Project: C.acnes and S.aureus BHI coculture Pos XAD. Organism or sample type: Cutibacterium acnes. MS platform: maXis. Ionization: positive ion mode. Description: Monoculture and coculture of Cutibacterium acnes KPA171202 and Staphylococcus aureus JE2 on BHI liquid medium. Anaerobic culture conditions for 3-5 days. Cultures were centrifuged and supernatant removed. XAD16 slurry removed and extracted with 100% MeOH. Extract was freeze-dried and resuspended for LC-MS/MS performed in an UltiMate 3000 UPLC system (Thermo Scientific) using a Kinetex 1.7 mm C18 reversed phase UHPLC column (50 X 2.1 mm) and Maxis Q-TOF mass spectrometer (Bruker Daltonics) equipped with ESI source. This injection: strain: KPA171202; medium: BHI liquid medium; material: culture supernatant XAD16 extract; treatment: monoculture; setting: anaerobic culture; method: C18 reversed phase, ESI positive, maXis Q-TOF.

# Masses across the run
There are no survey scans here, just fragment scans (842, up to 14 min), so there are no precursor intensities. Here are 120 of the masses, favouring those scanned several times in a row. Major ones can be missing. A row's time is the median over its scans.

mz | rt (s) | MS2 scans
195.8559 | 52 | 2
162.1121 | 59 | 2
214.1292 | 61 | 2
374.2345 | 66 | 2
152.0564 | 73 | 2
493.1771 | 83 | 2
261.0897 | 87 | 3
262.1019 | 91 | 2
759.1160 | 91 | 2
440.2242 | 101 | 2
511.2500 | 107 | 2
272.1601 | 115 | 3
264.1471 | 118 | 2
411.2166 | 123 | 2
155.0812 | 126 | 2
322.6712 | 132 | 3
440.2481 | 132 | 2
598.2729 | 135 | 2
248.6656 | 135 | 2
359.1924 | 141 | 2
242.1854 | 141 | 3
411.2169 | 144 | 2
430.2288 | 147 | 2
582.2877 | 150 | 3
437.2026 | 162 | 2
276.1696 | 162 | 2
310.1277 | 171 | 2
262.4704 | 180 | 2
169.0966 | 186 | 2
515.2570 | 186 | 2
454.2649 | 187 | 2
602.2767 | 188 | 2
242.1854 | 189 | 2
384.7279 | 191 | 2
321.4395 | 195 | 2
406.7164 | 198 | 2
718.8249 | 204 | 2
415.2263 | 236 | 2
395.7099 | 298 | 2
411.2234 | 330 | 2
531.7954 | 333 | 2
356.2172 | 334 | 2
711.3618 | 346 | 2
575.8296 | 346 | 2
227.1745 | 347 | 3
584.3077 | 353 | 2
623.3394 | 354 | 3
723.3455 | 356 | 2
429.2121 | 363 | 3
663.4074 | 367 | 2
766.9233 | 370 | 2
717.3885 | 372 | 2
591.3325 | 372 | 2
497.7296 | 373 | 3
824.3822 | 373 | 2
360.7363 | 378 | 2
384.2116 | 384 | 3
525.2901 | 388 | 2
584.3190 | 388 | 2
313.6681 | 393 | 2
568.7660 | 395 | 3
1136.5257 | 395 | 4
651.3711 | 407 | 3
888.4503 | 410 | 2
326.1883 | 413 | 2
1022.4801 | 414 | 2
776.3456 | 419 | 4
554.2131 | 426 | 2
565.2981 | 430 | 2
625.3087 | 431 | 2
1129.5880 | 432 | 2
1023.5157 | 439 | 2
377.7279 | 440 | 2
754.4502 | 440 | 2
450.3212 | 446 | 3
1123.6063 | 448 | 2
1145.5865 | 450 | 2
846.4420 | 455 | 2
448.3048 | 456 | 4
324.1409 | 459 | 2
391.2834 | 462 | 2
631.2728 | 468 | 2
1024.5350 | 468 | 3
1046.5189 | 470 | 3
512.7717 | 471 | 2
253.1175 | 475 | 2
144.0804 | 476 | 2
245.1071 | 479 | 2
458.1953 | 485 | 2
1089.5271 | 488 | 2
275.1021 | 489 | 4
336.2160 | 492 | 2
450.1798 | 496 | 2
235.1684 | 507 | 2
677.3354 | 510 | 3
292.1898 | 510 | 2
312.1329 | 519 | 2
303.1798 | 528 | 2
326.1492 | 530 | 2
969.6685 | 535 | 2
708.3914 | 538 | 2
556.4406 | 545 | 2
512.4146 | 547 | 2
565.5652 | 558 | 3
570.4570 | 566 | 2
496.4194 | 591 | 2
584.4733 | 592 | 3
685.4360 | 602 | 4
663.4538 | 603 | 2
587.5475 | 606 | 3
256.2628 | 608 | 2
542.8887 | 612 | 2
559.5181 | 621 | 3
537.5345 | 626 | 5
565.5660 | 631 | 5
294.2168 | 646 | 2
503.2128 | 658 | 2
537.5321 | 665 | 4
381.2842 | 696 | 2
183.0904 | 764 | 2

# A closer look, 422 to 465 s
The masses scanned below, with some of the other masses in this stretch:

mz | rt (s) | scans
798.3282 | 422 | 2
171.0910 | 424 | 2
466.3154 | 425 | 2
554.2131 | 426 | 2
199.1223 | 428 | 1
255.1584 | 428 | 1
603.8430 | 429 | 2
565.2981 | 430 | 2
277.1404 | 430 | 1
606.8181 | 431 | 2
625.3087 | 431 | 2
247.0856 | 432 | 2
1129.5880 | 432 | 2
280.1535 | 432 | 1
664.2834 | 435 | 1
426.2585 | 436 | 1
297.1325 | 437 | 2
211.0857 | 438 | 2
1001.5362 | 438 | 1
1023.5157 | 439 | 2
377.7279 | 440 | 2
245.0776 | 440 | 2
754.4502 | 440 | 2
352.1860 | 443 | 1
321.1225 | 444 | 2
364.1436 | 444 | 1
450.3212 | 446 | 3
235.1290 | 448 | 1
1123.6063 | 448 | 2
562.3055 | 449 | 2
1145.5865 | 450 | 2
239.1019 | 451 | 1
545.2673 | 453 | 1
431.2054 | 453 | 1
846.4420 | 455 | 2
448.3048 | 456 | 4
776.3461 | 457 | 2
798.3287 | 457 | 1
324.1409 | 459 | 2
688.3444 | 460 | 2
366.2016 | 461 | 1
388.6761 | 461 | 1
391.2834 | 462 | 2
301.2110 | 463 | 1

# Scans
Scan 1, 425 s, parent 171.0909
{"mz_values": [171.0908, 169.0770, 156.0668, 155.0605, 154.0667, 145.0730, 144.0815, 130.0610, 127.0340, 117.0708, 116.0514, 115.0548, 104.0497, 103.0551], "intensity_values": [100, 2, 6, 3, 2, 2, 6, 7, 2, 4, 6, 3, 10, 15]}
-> The ion is C11H11N2+. This scan alone may not settle the call.

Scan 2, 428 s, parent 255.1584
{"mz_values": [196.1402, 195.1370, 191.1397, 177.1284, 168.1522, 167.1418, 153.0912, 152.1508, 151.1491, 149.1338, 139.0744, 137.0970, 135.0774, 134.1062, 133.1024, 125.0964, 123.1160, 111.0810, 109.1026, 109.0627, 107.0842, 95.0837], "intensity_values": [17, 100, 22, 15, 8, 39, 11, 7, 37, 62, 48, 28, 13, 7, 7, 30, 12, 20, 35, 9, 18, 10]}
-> Likely formula C14H22O4 ([M+H]+, ion C14H23O4+). This scan alone may not settle the call.
Assigned peaks:
- m/z 107.0842 C8H11+
- m/z 111.0810 C7H11O+
- m/z 123.1160 C9H15+
- m/z 125.0964 C8H13O+
- m/z 139.0744 C8H11O2+
- m/z 153.0912 C9H13O2+
- m/z 167.1418 C11H19O+ (loss of C3H4O3)
- m/z 195.1370 C12H19O2+ (loss of C2H4O2)

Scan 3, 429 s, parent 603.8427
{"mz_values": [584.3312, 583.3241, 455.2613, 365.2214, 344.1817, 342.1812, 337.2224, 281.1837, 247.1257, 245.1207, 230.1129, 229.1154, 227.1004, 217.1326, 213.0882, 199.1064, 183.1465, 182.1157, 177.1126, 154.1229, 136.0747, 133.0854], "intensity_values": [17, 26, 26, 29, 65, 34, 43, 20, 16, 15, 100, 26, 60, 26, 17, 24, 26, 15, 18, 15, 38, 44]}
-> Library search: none. No confident formula. Small ions: 154.1229 C9H16NO+.

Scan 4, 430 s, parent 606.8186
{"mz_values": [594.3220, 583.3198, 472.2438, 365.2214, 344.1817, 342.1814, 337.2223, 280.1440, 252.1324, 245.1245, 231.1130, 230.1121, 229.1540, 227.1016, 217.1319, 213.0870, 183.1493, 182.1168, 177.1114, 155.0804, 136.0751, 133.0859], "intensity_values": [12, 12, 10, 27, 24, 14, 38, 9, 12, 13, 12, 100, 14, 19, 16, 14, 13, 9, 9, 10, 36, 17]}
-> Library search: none. No confident formula. Small ions: 133.0859 C6H13O3+. Often a marker: 133.0859 (polyethylene glycol unit); isomers are possible.

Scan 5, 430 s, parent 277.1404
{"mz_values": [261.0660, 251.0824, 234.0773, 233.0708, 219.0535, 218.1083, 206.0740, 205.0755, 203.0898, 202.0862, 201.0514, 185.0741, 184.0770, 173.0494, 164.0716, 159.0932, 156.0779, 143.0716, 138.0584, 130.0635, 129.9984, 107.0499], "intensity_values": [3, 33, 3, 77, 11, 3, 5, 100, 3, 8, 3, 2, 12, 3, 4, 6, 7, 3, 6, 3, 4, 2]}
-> Elutes with scan 2, and the two masses fit one molecule, C14H22O4, as [M+H]+ there and [M+Na]+ here. So this ion is probably C14H22NaO4+.

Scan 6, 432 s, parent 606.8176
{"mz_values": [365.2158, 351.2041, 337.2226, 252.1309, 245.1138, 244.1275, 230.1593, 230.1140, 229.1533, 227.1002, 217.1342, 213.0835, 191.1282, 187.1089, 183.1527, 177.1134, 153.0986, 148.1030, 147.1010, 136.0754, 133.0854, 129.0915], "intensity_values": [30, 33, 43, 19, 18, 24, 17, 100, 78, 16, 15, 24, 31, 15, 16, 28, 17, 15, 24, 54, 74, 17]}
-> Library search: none. No confident formula. Small ions: 129.0915 C7H13O2+.

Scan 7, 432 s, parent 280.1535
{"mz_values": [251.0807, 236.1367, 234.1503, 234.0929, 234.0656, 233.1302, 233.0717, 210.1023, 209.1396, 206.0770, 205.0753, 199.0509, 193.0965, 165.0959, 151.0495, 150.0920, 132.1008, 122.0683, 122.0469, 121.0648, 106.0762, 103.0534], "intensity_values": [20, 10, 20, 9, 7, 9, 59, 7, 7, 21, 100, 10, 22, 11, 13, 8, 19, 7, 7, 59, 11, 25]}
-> Best ion formula, uncertain: C15H22NO4+.

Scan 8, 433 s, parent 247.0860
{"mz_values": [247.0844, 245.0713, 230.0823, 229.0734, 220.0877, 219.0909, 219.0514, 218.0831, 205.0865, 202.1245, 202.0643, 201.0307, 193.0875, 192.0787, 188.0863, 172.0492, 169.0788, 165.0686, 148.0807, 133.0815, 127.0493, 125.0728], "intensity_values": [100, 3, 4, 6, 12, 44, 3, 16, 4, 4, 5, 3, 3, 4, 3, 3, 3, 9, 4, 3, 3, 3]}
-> Likely formula C16H10N2O ([M+H]+, ion C16H11N2O+).
Assigned peaks:
- m/z 165.0686 C13H9+ (loss of C3H2N2O)
- m/z 202.0643 C15H8N+ (loss of CH3NO)
- m/z 218.0831 C15H10N2+•
- m/z 219.0909 C15H11N2+ (loss of CO)
- m/z 247.0844 C16H11N2O+ (precursor)
Candidates for C16H10N2O [M+H]+, with the chance of each:
- benzo[a]phenazin-5-ol, Oc1cc2nc3ccccc3nc2c2ccccc12, p=0.10
- not listed, p=0.90

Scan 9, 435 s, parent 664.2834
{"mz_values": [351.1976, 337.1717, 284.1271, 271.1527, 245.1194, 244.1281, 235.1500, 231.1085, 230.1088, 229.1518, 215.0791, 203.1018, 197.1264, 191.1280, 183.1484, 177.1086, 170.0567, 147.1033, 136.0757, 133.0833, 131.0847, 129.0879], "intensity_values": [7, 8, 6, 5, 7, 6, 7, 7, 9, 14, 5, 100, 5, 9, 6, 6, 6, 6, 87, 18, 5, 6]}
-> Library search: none. No confident formula. Small ions: 136.0757 C8H10NO+, 131.0847 C10H11+. Often a marker: 136.0757 (tyrosine immonium); isomers are possible.

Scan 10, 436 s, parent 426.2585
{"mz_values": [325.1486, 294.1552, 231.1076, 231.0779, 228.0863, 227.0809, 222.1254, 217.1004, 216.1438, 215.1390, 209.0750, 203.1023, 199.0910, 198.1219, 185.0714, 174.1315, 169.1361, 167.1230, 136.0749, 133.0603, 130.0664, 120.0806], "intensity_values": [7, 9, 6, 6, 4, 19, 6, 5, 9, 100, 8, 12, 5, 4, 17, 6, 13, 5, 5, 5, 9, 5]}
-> Best ion formula, uncertain: C21H36N3O6+. This scan alone may not settle the call.
Assigned peaks:
- m/z 120.0806 C8H10N+
- m/z 133.0603 C4H9N2O3+
- m/z 136.0749 C8H10NO+
- m/z 185.0714 C11H9N2O+
- m/z 198.1219 C9H16N3O2+
- m/z 199.0910 C5H15N2O6+
- m/z 203.1023 C8H15N2O4+
- m/z 209.0750 C6H13N2O6+
- m/z 215.1390 C10H19N2O3+
- m/z 217.1004 C17H13+
- m/z 227.0809 C13H11N2O2+

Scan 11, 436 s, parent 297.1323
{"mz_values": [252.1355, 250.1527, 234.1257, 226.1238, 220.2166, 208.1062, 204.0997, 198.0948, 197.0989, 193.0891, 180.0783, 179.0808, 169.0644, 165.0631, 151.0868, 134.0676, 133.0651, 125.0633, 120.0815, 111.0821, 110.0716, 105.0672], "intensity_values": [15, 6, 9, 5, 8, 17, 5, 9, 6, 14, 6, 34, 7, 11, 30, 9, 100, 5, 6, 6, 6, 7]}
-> Best ion formula, uncertain: C15H21O6+. This scan alone may not settle the call.
Assigned peaks:
- m/z 133.0651 C9H9O+
- m/z 169.0644 C12H9O+
- m/z 252.1355 C14H20O4+•

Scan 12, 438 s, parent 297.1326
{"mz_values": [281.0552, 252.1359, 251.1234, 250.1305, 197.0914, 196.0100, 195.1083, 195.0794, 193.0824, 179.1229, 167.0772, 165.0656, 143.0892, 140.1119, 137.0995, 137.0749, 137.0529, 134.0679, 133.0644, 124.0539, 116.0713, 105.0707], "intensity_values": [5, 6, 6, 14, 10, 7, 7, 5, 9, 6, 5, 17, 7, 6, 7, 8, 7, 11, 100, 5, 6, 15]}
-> Best ion formula, uncertain: C15H21O6+. This scan alone may not settle the call.
Assigned peaks:
- m/z 133.0644 C9H9O+
- m/z 195.0794 C14H11O+

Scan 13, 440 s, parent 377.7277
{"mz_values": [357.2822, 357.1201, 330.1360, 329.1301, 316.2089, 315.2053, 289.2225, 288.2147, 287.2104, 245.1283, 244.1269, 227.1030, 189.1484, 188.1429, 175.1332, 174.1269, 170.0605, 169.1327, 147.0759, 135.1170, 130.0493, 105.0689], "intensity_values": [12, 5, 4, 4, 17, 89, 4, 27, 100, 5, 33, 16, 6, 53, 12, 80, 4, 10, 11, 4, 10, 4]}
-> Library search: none. No confident formula. Small ions: 174.1269 C12H16N+, 147.0759 C5H11N2O3+, 130.0493 C5H8NO3+.

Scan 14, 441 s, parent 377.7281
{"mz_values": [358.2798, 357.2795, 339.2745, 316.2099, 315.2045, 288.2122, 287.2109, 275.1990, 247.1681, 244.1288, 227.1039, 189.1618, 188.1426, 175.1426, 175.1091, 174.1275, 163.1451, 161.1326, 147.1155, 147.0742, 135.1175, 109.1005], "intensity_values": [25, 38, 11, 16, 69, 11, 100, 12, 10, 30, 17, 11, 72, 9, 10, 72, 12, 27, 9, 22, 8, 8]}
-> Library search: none. No confident formula. Small ions: 174.1275 C12H16N+, 161.1326 C12H17+, 109.1005 C8H13+.

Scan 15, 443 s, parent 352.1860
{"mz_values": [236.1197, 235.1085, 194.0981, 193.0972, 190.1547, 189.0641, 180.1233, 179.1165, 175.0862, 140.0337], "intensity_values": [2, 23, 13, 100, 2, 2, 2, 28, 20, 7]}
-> Best ion formula, uncertain: C17H26N3O5+.
Assigned peaks:
- m/z 140.0337 C6H6NO3+
- m/z 175.0862 C10H11N2O+
- m/z 179.1165 C10H15N2O+
- m/z 193.0972 C10H13N2O2+
- m/z 235.1085 C12H15N2O3+

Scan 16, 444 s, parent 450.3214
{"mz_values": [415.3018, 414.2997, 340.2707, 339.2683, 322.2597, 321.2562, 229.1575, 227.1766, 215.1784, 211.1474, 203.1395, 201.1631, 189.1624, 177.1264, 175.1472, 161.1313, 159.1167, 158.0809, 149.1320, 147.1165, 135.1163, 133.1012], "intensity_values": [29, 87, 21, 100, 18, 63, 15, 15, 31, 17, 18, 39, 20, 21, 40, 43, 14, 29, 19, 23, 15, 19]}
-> [M+H]+ of C26H43NO5; best candidate, uncertain: Glycoursodeoxycholic acid, CC(CCC(=O)NCC(=O)O)C1CCC2C3C(O)CC4CC(O)CCC4(C)C3CCC12C.
Assigned peaks:
- m/z 133.1012 C10H13+
- m/z 135.1163 C10H15+
- m/z 147.1165 C11H15+
- m/z 149.1320 C11H17+
- m/z 158.0809 C7H12NO3+
- m/z 159.1167 C12H15+
- m/z 161.1313 C12H17+
- m/z 175.1472 C13H19+
- m/z 177.1264 C12H17O+
- m/z 189.1624 C14H21+
- m/z 201.1631 C15H21+
- m/z 211.1474 C16H19+
- m/z 215.1784 C16H23+
- m/z 229.1575 C16H21O+
- m/z 321.2562 C24H33+
- m/z 339.2683 C24H35O+
- m/z 414.2997 C26H40NO3+ (loss of 2 H2O)
Candidates for C26H43NO5 [M+H]+, with the chance of each:
- Glycoursodeoxycholic acid, CC(CCC(=O)NCC(=O)O)C1CCC2C3C(O)CC4CC(O)CCC4(C)C3CCC12C, p=0.53
- glycodeoxycholic acid, CC(CCC(=O)NCC(=O)O)C1CCC2C3CCC4CC(O)CCC4(C)C3CC(O)C12C, p=0.03
- not listed, p=0.44

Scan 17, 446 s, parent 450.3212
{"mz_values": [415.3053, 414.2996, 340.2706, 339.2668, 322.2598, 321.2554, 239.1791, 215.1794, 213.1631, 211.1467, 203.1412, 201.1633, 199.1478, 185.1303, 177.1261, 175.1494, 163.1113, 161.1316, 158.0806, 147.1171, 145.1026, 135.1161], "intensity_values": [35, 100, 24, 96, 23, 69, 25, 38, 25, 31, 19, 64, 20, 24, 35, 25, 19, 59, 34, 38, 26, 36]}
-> [M+H]+ of C26H43NO5; best candidate, uncertain: Glycoursodeoxycholic acid, CC(CCC(=O)NCC(=O)O)C1CCC2C3C(O)CC4CC(O)CCC4(C)C3CCC12C.
Assigned peaks:
- m/z 135.1161 C10H15+
- m/z 147.1171 C11H15+
- m/z 158.0806 C7H12NO3+
- m/z 161.1316 C12H17+
- m/z 163.1113 C11H15O+
- m/z 177.1261 C12H17O+
- m/z 199.1478 C15H19+
- m/z 201.1633 C15H21+
- m/z 203.1412 C14H19O+
- m/z 211.1467 C16H19+
- m/z 213.1631 C16H21+
- m/z 215.1794 C16H23+
- m/z 239.1791 C18H23+
- m/z 321.2554 C24H33+
- m/z 339.2668 C24H35O+
- m/z 414.2996 C26H40NO3+ (loss of 2 H2O)
Candidates for C26H43NO5 [M+H]+, with the chance of each:
- Glycoursodeoxycholic acid, CC(CCC(=O)NCC(=O)O)C1CCC2C3C(O)CC4CC(O)CCC4(C)C3CCC12C, p=0.53
- glycodeoxycholic acid, CC(CCC(=O)NCC(=O)O)C1CCC2C3CCC4CC(O)CCC4(C)C3CC(O)C12C, p=0.03
- not listed, p=0.44

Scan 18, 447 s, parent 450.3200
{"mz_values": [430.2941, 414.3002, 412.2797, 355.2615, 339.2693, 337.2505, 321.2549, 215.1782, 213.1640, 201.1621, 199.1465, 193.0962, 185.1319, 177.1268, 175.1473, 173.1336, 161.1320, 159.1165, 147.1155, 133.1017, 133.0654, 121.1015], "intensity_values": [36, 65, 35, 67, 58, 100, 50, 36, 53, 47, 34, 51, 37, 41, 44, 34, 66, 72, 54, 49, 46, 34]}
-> [M+H]+ of C26H43NO5; probably Glycoursodeoxycholic acid, CC(CCC(=O)NCC(=O)O)C1CCC2C3C(O)CC4CC(O)CCC4(C)C3CCC12C or a near isomer.
Assigned peaks:
- m/z 121.1015 C9H13+
- m/z 133.0654 C9H9O+
- m/z 133.1017 C10H13+
- m/z 147.1155 C11H15+
- m/z 159.1165 C12H15+
- m/z 161.1320 C12H17+
- m/z 175.1473 C13H19+
- m/z 177.1268 C12H17O+
- m/z 185.1319 C14H17+
- m/z 199.1465 C15H19+
- m/z 201.1621 C15H21+
- m/z 213.1640 C16H21+
- m/z 215.1782 C16H23+
- m/z 321.2549 C24H33+
- m/z 337.2505 C24H33O+
- m/z 339.2693 C24H35O+
- m/z 355.2615 C24H35O2+
- m/z 414.3002 C26H40NO3+ (loss of 2 H2O)

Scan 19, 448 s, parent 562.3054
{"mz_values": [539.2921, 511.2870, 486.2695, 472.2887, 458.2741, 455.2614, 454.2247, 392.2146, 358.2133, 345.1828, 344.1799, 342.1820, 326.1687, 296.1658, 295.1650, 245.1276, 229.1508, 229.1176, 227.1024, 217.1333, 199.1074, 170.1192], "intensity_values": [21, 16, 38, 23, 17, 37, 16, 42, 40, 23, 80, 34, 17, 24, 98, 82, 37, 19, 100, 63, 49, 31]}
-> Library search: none. No confident formula.

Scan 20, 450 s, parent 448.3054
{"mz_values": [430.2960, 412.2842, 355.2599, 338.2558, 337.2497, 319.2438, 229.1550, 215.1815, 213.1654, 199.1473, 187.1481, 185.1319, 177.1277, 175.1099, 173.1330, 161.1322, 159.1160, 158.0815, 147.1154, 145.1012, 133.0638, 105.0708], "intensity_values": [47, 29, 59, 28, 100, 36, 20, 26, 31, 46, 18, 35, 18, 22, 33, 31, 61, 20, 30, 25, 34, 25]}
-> Likely formula C26H41NO5 ([M+H]+, ion C26H42NO5+).
Assigned peaks:
- m/z 133.0638 C9H9O+
- m/z 145.1012 C11H13+
- m/z 147.1154 C11H15+
- m/z 158.0815 C7H12NO3+
- m/z 159.1160 C12H15+
- m/z 161.1322 C12H17+
- m/z 173.1330 C13H17+
- m/z 177.1277 C12H17O+
- m/z 185.1319 C14H17+
- m/z 187.1481 C14H19+
- m/z 199.1473 C15H19+
- m/z 337.2497 C24H33O+
- m/z 412.2842 C26H38NO3+ (loss of 2 H2O)
- m/z 430.2960 C26H40NO4+ (loss of H2O)

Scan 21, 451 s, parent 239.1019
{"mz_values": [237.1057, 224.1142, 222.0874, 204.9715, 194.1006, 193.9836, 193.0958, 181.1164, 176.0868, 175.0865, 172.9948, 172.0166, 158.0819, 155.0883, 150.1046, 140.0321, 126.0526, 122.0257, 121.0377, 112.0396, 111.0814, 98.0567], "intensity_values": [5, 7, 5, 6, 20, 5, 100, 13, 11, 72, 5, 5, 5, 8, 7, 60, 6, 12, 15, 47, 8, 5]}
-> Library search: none. No confident formula. Neutral losses: CH2O2 to 193.0958, CH2O2 + H2O to 175.0865. Small ions: 112.0396 C5H6NO2+.

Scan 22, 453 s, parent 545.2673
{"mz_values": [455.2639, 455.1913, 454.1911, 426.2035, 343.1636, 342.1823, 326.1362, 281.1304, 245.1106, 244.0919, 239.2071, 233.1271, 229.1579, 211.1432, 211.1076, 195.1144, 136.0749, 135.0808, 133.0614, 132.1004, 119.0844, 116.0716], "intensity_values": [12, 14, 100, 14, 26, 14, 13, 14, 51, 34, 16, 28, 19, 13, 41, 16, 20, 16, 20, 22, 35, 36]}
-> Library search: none. No confident formula. Small ions: 135.0808 C9H11O+, 119.0844 C9H11+.

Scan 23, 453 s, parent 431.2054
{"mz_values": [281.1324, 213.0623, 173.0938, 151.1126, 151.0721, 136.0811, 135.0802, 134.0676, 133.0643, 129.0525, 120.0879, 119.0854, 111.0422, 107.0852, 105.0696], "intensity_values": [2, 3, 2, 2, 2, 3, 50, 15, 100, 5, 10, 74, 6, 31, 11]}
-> Best ion formula, uncertain: C24H31O7+.
Assigned peaks:
- m/z 105.0696 C8H9+
- m/z 107.0852 C8H11+
- m/z 119.0854 C9H11+
- m/z 133.0643 C9H9O+
- m/z 135.0802 C9H11O+

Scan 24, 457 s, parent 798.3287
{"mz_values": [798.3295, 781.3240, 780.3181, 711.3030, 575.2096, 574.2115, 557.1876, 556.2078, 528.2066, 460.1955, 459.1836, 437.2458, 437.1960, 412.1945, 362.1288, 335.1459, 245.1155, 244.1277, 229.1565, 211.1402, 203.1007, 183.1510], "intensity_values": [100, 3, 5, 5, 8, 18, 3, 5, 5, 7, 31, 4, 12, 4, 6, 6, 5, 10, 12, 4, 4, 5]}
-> Likely formula C35H49N7O13 ([M+Na]+, ion C35H49N7NaO13+). Another ion of the same compound would help confirm this.
Assigned peaks:
- m/z 229.1565 C14H22NaO+
- m/z 780.3181 C35H47N7NaO12+ (loss of H2O)
- m/z 781.3240 C35H48N7NaO12+•
- m/z 798.3295 C35H49N7NaO13+ (precursor)

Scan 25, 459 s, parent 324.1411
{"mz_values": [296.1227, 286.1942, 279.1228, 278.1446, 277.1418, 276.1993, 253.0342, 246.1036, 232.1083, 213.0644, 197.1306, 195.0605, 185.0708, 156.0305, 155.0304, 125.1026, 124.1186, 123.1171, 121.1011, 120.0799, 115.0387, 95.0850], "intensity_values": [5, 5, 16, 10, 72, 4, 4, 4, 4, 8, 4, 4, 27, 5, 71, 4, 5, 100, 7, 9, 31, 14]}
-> Likely formula C14H23NO6 ([M+Na]+, ion C14H23NNaO6+).
Assigned peaks:
- m/z 95.0850 C7H11+
- m/z 115.0387 C5H7O3+
- m/z 120.0799 C8H10N+
- m/z 121.1011 C9H13+
- m/z 123.1171 C9H15+
- m/z 155.0304 C5H8NaO4+

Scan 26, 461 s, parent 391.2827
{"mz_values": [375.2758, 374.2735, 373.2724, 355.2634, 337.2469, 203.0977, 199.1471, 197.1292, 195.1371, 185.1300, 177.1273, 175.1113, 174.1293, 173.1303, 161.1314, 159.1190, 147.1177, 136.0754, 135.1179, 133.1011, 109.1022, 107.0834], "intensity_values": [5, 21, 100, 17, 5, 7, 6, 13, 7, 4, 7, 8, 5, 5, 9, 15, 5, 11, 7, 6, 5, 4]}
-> Tentatively CC(CCC(=O)O)C1CCC2C3CC(=O)C4CC(O)CCC4(C)C3CCC12C or a related isomer (C24H38O4, [M+H]+). Likely class: Steroids and steroid derivatives. This scan alone may not settle the call.
Assigned peaks:
- m/z 133.1011 C10H13+
- m/z 161.1314 C12H17+
- m/z 175.1113 C12H15O+
- m/z 177.1273 C12H17O+
- m/z 195.1371 C12H19O2+
- m/z 199.1471 C15H19+
- m/z 355.2634 C24H35O2+ (loss of 2 H2O)
- m/z 373.2724 C24H37O3+ (loss of H2O)
Candidates for C24H38O4 [M+H]+, with the chance of each:
- CC(CCC(=O)O)C1CCC2C3CC(=O)C4CC(O)CCC4(C)C3CCC12C, p=0.43
- 3a,7k-chenodeoxy-cholic-acid, CC(CCC(=O)O)C1CCC2C3C(=O)CC4CC(O)CCC4(C)C3CCC12C, p=0.09
- 3beta-Hydroxy-11-oxo-5beta-cholan-24-oic Acid, CC(CCC(=O)O)C1CCC2C3CCC4CC(O)CCC4(C)C3C(=O)CC12C, p=0.07
- CC(CCC(=O)O)C1CCC2C3CCC4CC(O)C(=O)CC4(C)C3CCC12C, p=0.03
- not listed, p=0.38

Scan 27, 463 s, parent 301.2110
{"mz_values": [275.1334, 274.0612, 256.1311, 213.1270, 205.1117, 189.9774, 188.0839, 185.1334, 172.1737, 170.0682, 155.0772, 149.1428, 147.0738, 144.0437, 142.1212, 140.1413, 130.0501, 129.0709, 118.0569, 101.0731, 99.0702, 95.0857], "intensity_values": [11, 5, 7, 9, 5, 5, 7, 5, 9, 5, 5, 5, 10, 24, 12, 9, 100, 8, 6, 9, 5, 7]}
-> Tentatively Gln-C10:0, CCCCCCCCCC(=O)NC(CCC(N)=O)C(=O)O or a related isomer (C15H28N2O4, [M+H]+).
Assigned peaks:
- m/z 95.0857 C7H11+
- m/z 130.0501 C5H8NO3+
- m/z 144.0437 C9H6NO+
Candidates for C15H28N2O4 [M+H]+, with the chance of each:
- Gln-C10:0, CCCCCCCCCC(=O)NC(CCC(N)=O)C(=O)O, p=0.36
- not listed, p=0.64

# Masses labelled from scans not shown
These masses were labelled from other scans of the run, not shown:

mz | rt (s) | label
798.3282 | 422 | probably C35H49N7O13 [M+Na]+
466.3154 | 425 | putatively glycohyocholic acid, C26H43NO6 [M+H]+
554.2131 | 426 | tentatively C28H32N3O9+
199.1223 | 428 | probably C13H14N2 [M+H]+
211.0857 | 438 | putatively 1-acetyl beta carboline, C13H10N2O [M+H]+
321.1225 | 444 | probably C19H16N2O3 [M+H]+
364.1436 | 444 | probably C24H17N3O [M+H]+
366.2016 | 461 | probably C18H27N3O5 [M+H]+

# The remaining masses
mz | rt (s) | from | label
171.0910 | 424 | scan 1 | probably C11H11N2+
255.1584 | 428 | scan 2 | probably C14H22O4 [M+H]+
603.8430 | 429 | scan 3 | unknown
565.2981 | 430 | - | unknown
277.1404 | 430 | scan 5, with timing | probably [M+Na]+ of the molecule that gives 255.1584 (C14H22O4)
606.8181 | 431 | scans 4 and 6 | unknown
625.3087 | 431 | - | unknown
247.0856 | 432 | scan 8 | probably C16H10N2O [M+H]+
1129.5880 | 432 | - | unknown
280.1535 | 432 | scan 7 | tentatively C15H22NO4+
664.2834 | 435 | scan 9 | unknown
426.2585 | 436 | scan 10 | tentatively C21H36N3O6+
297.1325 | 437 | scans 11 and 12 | tentatively C15H21O6+
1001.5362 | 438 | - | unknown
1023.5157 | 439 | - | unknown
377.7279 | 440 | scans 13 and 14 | unknown
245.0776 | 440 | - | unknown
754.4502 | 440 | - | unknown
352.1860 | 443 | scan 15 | tentatively C17H26N3O5+
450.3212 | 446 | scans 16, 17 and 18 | likely Glycoursodeoxycholic acid or an isomer, C26H43NO5 [M+H]+
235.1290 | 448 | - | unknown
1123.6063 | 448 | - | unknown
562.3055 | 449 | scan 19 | unknown
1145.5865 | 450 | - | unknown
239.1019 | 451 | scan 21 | unknown
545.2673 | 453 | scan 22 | unknown
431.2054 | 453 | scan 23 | tentatively C24H31O7+
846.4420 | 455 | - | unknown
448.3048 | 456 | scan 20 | probably C26H41NO5 [M+H]+
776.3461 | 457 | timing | probably [M+H]+ of the molecule that gives 798.3287 (C35H49N7O13)
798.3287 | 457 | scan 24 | probably C35H49N7O13 [M+Na]+
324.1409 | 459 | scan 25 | probably C14H23NO6 [M+Na]+
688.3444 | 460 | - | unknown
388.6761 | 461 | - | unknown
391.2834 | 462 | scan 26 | tentatively CC(CCC(=O)O)C1CCC2C3CC(=O)C4CC(O)CCC4(C)C3CCC12C or an isomer, C24H38O4 [M+H]+
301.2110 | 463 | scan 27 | tentatively Gln-C10:0 or an isomer, C15H28N2O4 [M+H]+

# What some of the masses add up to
- At 428 s, 2 masses probably come from one molecule, C14H22O4: 255.1584 [M+H]+ and 277.1404 [M+Na]+.
- At 457 s, 2 masses probably come from one molecule, C35H49N7O13: 798.3287 [M+Na]+ and 776.3461 [M+H]+.